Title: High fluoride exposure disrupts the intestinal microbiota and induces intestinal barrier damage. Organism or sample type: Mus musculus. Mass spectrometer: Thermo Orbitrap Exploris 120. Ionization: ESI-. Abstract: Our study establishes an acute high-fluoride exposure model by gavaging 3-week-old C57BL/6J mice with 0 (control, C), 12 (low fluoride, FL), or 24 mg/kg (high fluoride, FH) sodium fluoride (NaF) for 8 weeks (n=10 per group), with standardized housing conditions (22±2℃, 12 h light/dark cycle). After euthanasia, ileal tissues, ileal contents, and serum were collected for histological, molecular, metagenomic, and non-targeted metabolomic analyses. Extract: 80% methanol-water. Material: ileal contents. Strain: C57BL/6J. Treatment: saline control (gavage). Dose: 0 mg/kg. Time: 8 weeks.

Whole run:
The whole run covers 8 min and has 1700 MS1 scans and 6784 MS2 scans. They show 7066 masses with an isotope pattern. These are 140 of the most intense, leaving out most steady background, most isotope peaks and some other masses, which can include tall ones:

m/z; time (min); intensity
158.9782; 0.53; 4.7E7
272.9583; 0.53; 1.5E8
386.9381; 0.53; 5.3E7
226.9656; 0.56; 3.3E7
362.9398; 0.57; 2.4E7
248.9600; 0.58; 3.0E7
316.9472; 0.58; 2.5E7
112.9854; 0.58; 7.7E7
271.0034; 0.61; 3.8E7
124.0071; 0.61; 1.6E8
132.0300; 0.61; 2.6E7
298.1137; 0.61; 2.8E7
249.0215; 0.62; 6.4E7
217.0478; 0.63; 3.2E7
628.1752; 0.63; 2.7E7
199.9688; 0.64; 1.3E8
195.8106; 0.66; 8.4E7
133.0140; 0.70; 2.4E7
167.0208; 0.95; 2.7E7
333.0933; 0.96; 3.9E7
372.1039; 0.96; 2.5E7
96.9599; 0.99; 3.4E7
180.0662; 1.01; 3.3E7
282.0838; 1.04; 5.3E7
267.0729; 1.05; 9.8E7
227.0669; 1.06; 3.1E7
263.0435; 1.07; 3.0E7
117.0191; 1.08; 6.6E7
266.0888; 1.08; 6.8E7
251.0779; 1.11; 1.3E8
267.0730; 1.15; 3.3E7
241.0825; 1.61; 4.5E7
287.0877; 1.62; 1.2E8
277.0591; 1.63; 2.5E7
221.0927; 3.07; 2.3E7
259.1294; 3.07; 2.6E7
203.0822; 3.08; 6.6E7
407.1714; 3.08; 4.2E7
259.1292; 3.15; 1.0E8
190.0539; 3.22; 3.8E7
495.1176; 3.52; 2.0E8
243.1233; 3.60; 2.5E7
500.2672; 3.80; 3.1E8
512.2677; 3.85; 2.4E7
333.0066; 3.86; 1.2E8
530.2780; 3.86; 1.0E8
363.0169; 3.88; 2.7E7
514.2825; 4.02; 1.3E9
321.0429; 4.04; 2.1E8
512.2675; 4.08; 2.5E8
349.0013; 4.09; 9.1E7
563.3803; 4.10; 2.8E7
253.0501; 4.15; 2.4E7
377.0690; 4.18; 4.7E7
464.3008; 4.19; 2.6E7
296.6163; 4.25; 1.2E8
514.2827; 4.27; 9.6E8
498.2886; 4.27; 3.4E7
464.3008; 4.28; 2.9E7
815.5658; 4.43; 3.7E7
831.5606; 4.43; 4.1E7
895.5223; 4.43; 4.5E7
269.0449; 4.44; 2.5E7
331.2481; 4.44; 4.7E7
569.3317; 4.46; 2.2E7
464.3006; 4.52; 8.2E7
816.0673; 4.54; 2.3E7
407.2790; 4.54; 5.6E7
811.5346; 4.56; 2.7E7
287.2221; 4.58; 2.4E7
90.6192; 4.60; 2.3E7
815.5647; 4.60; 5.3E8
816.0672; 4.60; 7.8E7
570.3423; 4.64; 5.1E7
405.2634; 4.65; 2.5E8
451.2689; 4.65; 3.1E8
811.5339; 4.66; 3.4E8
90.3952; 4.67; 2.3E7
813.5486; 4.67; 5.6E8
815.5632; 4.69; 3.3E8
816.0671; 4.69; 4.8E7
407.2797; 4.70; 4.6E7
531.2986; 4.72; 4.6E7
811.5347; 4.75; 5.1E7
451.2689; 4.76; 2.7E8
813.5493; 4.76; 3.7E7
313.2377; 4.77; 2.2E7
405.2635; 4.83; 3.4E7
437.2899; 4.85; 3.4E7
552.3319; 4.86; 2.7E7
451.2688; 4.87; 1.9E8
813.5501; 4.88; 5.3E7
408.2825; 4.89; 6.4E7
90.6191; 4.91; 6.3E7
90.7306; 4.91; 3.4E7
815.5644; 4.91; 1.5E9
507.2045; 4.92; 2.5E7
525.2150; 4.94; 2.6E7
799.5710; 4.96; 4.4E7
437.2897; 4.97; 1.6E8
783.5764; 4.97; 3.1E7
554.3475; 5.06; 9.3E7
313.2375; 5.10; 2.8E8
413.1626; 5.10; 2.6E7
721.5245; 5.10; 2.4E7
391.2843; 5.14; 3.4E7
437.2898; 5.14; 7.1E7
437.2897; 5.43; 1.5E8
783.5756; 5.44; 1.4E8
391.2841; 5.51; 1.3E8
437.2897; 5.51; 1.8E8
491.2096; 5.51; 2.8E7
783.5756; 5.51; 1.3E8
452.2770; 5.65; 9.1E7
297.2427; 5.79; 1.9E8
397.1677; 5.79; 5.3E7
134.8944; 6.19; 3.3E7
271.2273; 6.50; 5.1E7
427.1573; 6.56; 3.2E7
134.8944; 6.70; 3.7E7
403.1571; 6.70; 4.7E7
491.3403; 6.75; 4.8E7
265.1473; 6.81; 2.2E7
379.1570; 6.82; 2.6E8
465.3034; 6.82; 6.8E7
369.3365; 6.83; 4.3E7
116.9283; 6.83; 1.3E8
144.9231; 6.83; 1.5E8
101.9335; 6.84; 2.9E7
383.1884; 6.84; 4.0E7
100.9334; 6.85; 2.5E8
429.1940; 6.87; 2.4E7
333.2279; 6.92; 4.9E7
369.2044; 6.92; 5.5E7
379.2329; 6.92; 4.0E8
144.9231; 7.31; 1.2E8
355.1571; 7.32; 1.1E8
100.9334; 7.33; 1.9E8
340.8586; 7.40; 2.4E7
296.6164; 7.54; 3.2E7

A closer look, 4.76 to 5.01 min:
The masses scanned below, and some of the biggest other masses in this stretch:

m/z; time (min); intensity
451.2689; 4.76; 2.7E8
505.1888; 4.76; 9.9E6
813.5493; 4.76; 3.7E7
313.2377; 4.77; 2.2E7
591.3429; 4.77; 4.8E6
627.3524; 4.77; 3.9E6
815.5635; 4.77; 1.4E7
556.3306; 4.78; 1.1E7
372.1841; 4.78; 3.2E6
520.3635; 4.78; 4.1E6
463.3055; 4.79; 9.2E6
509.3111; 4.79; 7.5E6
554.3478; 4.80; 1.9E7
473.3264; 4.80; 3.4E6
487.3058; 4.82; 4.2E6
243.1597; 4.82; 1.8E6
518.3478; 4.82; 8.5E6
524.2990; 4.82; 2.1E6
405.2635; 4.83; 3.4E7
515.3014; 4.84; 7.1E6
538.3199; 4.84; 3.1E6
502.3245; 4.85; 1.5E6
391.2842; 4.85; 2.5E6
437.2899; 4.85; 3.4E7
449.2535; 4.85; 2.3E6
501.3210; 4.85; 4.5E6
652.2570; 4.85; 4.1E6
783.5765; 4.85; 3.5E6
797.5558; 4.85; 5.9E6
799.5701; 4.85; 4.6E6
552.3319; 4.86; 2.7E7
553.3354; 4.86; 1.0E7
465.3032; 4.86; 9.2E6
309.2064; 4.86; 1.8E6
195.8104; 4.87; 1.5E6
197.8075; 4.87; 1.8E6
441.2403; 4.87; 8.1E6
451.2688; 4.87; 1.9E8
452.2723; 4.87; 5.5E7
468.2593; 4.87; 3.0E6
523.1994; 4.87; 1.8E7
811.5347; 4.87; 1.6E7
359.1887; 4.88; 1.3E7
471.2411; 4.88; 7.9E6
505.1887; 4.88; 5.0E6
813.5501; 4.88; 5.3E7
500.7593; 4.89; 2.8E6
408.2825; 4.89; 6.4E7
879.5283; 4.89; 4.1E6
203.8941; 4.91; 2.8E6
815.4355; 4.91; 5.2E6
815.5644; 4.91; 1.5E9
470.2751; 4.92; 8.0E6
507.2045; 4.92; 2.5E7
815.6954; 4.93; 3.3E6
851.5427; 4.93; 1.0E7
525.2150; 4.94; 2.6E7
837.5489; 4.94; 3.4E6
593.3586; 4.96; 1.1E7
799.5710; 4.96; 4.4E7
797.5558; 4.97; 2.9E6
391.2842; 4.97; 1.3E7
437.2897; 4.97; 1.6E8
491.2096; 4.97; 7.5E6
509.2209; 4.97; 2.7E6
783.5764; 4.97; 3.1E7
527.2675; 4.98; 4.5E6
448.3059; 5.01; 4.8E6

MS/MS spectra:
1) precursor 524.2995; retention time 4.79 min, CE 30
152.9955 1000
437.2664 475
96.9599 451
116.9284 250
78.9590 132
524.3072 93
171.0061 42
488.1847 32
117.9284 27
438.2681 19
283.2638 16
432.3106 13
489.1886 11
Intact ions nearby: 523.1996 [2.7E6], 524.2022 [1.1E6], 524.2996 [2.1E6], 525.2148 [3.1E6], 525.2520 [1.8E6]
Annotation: The ion is C24H47NO9P-. Class: Glycerophospholipids.
Annotated peaks:
m/z 78.9590 O3P-
m/z 152.9955 C3H6O5P-
m/z 171.0061 C3H8O6P-
m/z 437.2664 C21H42O7P- loss of C3H5NO2

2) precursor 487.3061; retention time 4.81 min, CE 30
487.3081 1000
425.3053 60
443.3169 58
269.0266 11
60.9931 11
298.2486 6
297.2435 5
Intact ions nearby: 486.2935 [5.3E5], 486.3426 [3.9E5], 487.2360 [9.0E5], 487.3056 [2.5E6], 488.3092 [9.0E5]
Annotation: Ion C29H43O6-, likely [M-H]- of C29H44O6; structure open.
Annotated peaks:
m/z 60.9931 CHO3-
m/z 297.2435 C18H33O3-
m/z 425.3053 C28H41O3- loss of CH2O3
m/z 443.3169 C28H43O4- loss of CO2
m/z 487.3081 C29H43O6- precursor

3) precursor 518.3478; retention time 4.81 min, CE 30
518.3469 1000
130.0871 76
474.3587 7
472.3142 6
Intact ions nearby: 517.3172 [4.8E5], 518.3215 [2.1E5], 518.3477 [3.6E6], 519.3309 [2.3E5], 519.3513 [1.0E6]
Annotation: Ion C30H48NO6-, likely [M-H]- of C30H49NO6; structure open. Class: Steroids and steroid derivatives.
Annotated peaks:
m/z 130.0871 C6H12NO2-
m/z 474.3587 C29H48NO4- loss of CO2
m/z 518.3469 C30H48NO6- precursor

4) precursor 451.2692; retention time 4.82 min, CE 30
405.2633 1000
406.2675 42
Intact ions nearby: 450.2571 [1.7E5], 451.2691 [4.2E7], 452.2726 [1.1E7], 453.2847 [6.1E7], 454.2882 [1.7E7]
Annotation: The ion is C25H39O7-.
Annotated peaks:
m/z 405.2633 C24H37O5- loss of CH2O2

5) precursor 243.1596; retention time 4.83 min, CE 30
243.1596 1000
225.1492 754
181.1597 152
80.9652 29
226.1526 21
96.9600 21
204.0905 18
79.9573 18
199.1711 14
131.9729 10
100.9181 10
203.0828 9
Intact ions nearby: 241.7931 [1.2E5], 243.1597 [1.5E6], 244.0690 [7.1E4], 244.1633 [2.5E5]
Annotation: The ion is C13H23O4-.
Annotated peaks:
m/z 181.1597 C12H21O- loss of CH2O3
m/z 225.1492 C13H21O3- loss of H2O
m/z 243.1596 C13H23O4- precursor

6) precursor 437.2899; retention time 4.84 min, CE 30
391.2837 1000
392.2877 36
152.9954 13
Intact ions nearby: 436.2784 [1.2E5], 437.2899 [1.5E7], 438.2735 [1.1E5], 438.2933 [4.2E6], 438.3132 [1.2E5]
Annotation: The ion is C25H41O6-. Class: Steroids and steroid derivatives.
Annotated peaks:
m/z 391.2837 C24H39O4- loss of CH2O2

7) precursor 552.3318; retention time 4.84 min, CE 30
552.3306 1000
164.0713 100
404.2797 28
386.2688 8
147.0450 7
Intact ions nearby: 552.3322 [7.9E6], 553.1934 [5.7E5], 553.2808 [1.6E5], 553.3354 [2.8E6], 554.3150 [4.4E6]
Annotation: Ion C33H46NO6-, likely [M-H]- of C33H47NO6; structure open.
Annotated peaks:
m/z 147.0450 C9H7O2-
m/z 164.0713 C9H10NO2-
m/z 386.2688 C24H36NO3-
m/z 404.2797 C24H38NO4-
m/z 552.3306 C33H46NO6- precursor
Structure candidates for C33H47NO6 [M-H]-, most likely first:
CC(CCC(=O)NC(Cc1ccccc1)C(=O)O)C1CCC2C3C(=O)C(O)C4CC(O)CCC4(C)C3CCC12C (in silico): 12%
CC(CCC(=O)NC(Cc1ccccc1)C(=O)O)C1CCC2C3C(O)CC4CC(O)CCC4(C)C3CC(=O)C12C (in silico): 9%
none of these: 79%

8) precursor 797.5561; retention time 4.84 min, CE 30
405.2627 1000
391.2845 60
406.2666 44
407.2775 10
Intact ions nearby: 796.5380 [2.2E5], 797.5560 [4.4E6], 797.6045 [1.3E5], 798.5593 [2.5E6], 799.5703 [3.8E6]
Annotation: Ion formula probably C48H77O9-.
Annotated peaks:
m/z 391.2845 C24H39O4-
m/z 405.2627 C24H37O5-

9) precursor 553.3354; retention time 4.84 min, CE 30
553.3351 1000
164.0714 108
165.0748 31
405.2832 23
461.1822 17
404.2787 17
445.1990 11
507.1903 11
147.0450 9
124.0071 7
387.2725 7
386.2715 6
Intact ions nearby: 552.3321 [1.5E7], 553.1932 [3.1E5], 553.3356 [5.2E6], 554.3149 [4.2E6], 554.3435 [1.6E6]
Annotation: Ion C33H46NO6-, likely [M-H]- of C33H47NO6; structure open. Class: Steroids and steroid derivatives. The selected precursor is its M+1 isotope peak.

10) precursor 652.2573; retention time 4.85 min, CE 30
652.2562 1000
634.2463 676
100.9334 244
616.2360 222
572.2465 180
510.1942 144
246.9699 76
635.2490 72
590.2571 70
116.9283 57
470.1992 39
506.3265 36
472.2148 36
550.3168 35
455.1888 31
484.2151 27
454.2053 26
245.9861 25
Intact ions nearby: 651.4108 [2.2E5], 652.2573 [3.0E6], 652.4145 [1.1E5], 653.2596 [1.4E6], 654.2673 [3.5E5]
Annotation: Precursor loses H2O to 634.2463, 2 H2O to 616.2360.

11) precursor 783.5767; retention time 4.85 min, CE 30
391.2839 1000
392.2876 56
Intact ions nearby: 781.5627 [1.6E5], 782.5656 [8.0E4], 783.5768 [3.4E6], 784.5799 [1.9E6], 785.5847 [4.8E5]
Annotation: Comes out with scan 6, and the two masses fit one molecule, C24H40O4, as [M+HCOO]- there and [2M-H]- here. That would make the ion C48H79O8-.
Annotated peaks:
m/z 391.2839 C24H39O4-

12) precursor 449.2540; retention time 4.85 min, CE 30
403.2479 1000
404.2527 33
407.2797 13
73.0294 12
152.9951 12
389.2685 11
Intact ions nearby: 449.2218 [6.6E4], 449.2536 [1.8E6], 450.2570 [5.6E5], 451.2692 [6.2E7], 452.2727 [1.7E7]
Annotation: The ion is C25H37O7-. Class: Steroids and steroid derivatives.
Annotated peaks:
m/z 403.2479 C24H35O5- loss of CH2O2

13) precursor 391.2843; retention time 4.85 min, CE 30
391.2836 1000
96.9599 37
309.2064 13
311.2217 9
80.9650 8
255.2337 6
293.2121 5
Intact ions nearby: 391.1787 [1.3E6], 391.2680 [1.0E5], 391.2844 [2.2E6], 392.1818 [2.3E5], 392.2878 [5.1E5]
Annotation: Elutes with scan 6, and together they fit one molecule, C24H40O4, as [M+HCOO]- there and [M-H]- here. The ion is then C24H39O4-.

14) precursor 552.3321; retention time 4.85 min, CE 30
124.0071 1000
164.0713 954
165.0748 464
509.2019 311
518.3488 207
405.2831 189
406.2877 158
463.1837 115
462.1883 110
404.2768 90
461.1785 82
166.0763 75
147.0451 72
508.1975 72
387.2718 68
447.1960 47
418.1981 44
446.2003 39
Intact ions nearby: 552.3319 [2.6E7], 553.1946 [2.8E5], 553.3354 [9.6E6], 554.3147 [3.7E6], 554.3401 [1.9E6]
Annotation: Ion formula probably C33H46NO6-. Much of the strong signal is not assigned to this ion.

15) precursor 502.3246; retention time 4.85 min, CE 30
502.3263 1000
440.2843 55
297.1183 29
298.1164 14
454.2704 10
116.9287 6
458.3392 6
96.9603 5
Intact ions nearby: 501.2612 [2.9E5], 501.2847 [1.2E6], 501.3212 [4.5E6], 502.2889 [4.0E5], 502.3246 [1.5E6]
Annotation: Ion formula probably C30H45O6-. The selected precursor is its M+1 isotope peak.

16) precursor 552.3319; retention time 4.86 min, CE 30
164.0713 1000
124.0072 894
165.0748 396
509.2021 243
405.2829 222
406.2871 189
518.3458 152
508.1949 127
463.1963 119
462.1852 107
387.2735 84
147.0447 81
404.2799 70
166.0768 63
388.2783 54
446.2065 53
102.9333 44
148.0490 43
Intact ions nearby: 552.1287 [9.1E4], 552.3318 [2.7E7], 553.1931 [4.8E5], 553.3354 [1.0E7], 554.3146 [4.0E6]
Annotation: Ion formula probably C33H46NO6-. Much of the strong signal is not assigned to this ion.

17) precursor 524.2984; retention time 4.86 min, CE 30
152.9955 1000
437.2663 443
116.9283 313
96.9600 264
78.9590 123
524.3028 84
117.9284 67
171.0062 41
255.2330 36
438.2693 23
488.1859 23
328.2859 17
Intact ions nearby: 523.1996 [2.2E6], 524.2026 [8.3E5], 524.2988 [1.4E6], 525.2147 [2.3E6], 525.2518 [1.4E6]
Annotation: The ion is C24H47NO9P-.
Annotated peaks:
m/z 78.9590 O3P-
m/z 152.9955 C3H6O5P-
m/z 171.0062 C3H8O6P-
m/z 437.2663 C21H42O7P- loss of C3H5NO2
m/z 524.3028 C24H47NO9P- precursor

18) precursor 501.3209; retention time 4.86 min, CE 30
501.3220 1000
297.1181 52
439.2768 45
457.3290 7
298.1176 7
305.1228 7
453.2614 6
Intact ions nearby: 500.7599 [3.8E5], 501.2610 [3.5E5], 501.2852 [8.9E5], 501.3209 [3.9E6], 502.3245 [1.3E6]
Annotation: Ion formula probably C30H45O6-. A better scan would help confirm this.

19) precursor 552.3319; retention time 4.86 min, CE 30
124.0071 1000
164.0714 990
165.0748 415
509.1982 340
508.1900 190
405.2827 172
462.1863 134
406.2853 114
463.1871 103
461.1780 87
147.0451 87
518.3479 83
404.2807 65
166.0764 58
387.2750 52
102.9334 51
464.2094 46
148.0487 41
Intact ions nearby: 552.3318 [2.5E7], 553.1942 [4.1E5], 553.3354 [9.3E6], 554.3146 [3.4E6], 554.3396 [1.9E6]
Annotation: Ion formula probably C33H46NO6-. Much of the strong signal is not assigned to this ion.

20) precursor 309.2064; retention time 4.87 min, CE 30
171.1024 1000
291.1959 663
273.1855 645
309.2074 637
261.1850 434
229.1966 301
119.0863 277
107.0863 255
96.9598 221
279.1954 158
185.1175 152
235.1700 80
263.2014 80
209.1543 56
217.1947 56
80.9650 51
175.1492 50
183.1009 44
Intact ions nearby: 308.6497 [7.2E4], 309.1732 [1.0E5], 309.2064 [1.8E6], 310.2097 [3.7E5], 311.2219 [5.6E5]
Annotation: The ion is C18H29O4-.
Annotated peaks:
m/z 107.0863 C8H11-
m/z 119.0863 C9H11-
m/z 171.1024 C9H15O3-
m/z 175.1492 C13H19-
m/z 185.1175 C10H17O3-
m/z 209.1543 C13H21O2-
m/z 229.1966 C17H25- loss of CH4O4
m/z 235.1700 C15H23O2- loss of C3H6O2
m/z 261.1850 C17H25O2- loss of CH4O2
m/z 263.2014 C17H27O2- loss of CH2O2
m/z 273.1855 C18H25O2- loss of 2 H2O
m/z 279.1954 C17H27O3- loss of CH2O
m/z 291.1959 C18H27O3- loss of H2O
m/z 309.2074 C18H29O4- precursor

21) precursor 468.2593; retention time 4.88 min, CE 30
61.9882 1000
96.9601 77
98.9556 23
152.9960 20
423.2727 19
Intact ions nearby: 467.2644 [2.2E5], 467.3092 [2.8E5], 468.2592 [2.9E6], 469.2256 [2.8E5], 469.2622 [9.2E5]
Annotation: Comes out with scan 4, and together they fit one molecule, C24H38O5, as [M+HCOO]- there and [M+NO3]- here. From this scan alone: Tentative formulas, best first: C24H38NO8- 0.66.

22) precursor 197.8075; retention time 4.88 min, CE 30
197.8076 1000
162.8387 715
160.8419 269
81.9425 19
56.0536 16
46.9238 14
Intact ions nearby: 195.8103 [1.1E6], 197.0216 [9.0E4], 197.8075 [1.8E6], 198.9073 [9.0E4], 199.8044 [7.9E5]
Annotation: Likely inorganic or metal-containing ion.

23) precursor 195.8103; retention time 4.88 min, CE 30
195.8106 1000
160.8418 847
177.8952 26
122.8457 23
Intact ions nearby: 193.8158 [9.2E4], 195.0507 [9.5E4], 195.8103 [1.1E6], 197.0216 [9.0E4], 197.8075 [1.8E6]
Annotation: Likely inorganic or metal-containing ion. A better scan would help confirm this.

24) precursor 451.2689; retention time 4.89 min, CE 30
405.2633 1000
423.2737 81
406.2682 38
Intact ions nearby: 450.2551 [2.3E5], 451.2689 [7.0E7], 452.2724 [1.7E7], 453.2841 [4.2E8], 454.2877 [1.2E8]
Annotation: The ion is C25H39O7-.
Annotated peaks:
m/z 405.2633 C24H37O5- loss of CH2O2
m/z 423.2737 C24H39O6- loss of CO

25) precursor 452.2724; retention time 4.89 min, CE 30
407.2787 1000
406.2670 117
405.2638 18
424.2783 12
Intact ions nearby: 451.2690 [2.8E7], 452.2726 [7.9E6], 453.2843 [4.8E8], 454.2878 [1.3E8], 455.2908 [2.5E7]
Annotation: The ion is C25H39O7-. The selected precursor is its M+1 isotope peak.

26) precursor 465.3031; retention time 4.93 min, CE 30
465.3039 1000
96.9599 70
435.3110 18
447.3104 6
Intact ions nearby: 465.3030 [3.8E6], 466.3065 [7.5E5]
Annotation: [M-H]- of C27H46O4S; a weak lead is cholesterol sulfate, CC(C)CCCC(C)C1CCC2C3CC=C4CC(OS(=O)(=O)O)CCC4(C)C3CCC12C or something close to it.
Annotated peaks:
m/z 96.9599 HO4S-
m/z 465.3039 C27H45O4S- precursor
Structure candidates for C27H46O4S [M-H]-, most likely first:
cholesterol sulfate, CC(C)CCCC(C)C1CCC2C3CC=C4CC(OS(=O)(=O)O)CCC4(C)C3CCC12C: 36%
CC(C)CCCC(C)C1CCC2C3CC=C4C(OS(=O)(=O)O)CCCC4(C)C3CCC12C: 12%
CC(CCC(C)(C)C)C1CCC2C3CC=C4CC(OS(=O)(=O)O)CCC4(C)C3CCC12C: 8%
CC(C)CCCC(C)C1CC2C3CC=C4CC(OS(=O)(=O)O)CCC4(C)C3CCC2(C)C1: 5%
CC(C)CCCC(C)C1CCC2C3CC=C4CCCC(OS(=O)(=O)O)C4(C)C3CCC12C: 3%
none of these: 36%

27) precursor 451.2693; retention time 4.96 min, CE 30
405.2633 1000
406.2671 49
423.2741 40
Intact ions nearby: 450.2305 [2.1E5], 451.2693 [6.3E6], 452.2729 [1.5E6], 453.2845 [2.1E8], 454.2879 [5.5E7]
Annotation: The ion is C25H39O7-.
Annotated peaks:
m/z 405.2633 C24H37O5- loss of CH2O2
m/z 423.2741 C24H39O6- loss of CO

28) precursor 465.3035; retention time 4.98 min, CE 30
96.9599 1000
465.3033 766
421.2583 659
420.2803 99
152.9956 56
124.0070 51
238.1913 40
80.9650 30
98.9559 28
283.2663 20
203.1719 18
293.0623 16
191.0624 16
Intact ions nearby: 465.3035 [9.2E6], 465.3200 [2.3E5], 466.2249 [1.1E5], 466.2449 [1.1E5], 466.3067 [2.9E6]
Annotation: [M-H]- of C27H46O4S; probably cholesterol sulfate, CC(C)CCCC(C)C1CCC2C3CC=C4CC(OS(=O)(=O)O)CCC4(C)C3CCC12C or a near isomer. Class: Steroids and steroid derivatives.
Annotated peaks:
m/z 96.9599 HO4S-
m/z 465.3033 C27H45O4S- precursor

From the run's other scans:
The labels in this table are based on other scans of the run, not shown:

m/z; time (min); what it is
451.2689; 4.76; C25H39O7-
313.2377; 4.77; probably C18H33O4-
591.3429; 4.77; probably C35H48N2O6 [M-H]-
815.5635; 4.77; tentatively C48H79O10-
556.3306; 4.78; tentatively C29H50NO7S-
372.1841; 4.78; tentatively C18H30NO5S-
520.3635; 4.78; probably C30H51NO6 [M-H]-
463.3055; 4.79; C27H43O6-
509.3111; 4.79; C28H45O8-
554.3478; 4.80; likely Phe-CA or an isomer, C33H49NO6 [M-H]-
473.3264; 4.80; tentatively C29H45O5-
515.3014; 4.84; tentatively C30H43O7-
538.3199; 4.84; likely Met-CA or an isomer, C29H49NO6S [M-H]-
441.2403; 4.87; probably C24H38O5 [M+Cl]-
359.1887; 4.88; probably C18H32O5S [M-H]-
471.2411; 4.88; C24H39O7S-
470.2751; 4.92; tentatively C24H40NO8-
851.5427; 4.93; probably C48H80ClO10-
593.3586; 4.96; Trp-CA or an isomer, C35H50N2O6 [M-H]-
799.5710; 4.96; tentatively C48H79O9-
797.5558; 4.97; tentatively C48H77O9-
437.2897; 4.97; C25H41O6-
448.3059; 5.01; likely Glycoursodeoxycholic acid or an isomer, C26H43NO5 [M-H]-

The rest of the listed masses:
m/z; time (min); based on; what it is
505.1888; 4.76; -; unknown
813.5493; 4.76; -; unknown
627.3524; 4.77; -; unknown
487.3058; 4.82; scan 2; probably C29H44O6 [M-H]-
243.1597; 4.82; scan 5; C13H23O4-
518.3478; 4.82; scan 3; probably C30H49NO6 [M-H]-
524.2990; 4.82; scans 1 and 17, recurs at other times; C24H47NO9P- (perhaps background, or a peak's tail)
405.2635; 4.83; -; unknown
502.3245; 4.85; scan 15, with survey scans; probably an isotope peak of 501.3210
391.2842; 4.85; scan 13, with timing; probably [M-H]- of the molecule that gives 437.2899 (C24H40O4)
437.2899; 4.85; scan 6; C25H41O6-, which with 391.2842 and 783.5765 fits [M+HCOO]- of C24H40O4
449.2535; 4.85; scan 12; C25H37O7-
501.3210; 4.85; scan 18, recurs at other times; tentatively C30H45O6- (perhaps background, or a peak's tail)
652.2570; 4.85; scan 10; unknown
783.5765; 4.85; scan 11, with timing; probably [2M-H]- of the molecule that gives 437.2899 (C24H40O4)
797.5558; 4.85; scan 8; tentatively C48H77O9-
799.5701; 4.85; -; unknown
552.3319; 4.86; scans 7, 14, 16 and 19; probably C33H47NO6 [M-H]-
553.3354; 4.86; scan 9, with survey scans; probably an isotope peak of 552.3319
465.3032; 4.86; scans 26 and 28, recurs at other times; likely cholesterol sulfate or an isomer, C27H46O4S [M-H]- (perhaps background, or a peak's tail)
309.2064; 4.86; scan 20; C18H29O4-
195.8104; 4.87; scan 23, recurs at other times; probably an inorganic or metal-containing ion (perhaps background, or a peak's tail)
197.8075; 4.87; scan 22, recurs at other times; probably an inorganic or metal-containing ion (perhaps background, or a peak's tail)
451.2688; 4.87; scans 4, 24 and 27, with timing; probably [M+HCOO]- of the molecule that gives 441.2403 (C24H38O5)
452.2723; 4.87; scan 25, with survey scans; probably an isotope peak of 451.2688
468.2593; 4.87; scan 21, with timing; probably [M+NO3]- of the molecule that gives 441.2403 (C24H38O5)
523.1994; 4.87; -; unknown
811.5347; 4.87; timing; probably [2M-H]- of the molecule that gives 441.2403 (C24H38O5)
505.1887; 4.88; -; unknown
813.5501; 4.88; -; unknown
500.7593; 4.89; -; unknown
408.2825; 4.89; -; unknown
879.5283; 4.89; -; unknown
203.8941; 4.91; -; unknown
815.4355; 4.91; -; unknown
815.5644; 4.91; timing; probably [M-H]- of the molecule that gives 851.5427 (C48H80O10)
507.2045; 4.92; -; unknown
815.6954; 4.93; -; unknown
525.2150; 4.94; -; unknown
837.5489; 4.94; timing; probably [M+Na-2H]- of the molecule that gives 851.5427 (C48H80O10)
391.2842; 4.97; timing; probably [M-H]- of the molecule that gives 437.2897 (C24H40O4)
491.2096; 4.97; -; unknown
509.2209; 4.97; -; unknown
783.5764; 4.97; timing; probably [2M-H]- of the molecule that gives 437.2897 (C24H40O4)
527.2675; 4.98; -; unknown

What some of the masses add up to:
- At 4.85 min, 3 masses probably come from one molecule, C24H40O4: 437.2899 [M+HCOO]-, 391.2842 [M-H]- and 783.5765 [2M-H]-.
- At 4.87 min, 4 masses probably come from one molecule, C24H38O5: 441.2403 [M+Cl]-, 451.2688 [M+HCOO]-, 468.2593 [M+NO3]- and 811.5347 [2M-H]-.
- At 4.93 min, 3 masses probably come from one molecule, C48H80O10: 851.5427 [M+Cl]-, 815.5644 [M-H]- and 837.5489 [M+Na-2H]-.
- At 4.97 min, 3 masses probably come from one molecule, C24H40O4: 437.2897 [M+HCOO]-, 391.2842 [M-H]- and 783.5764 [2M-H]-.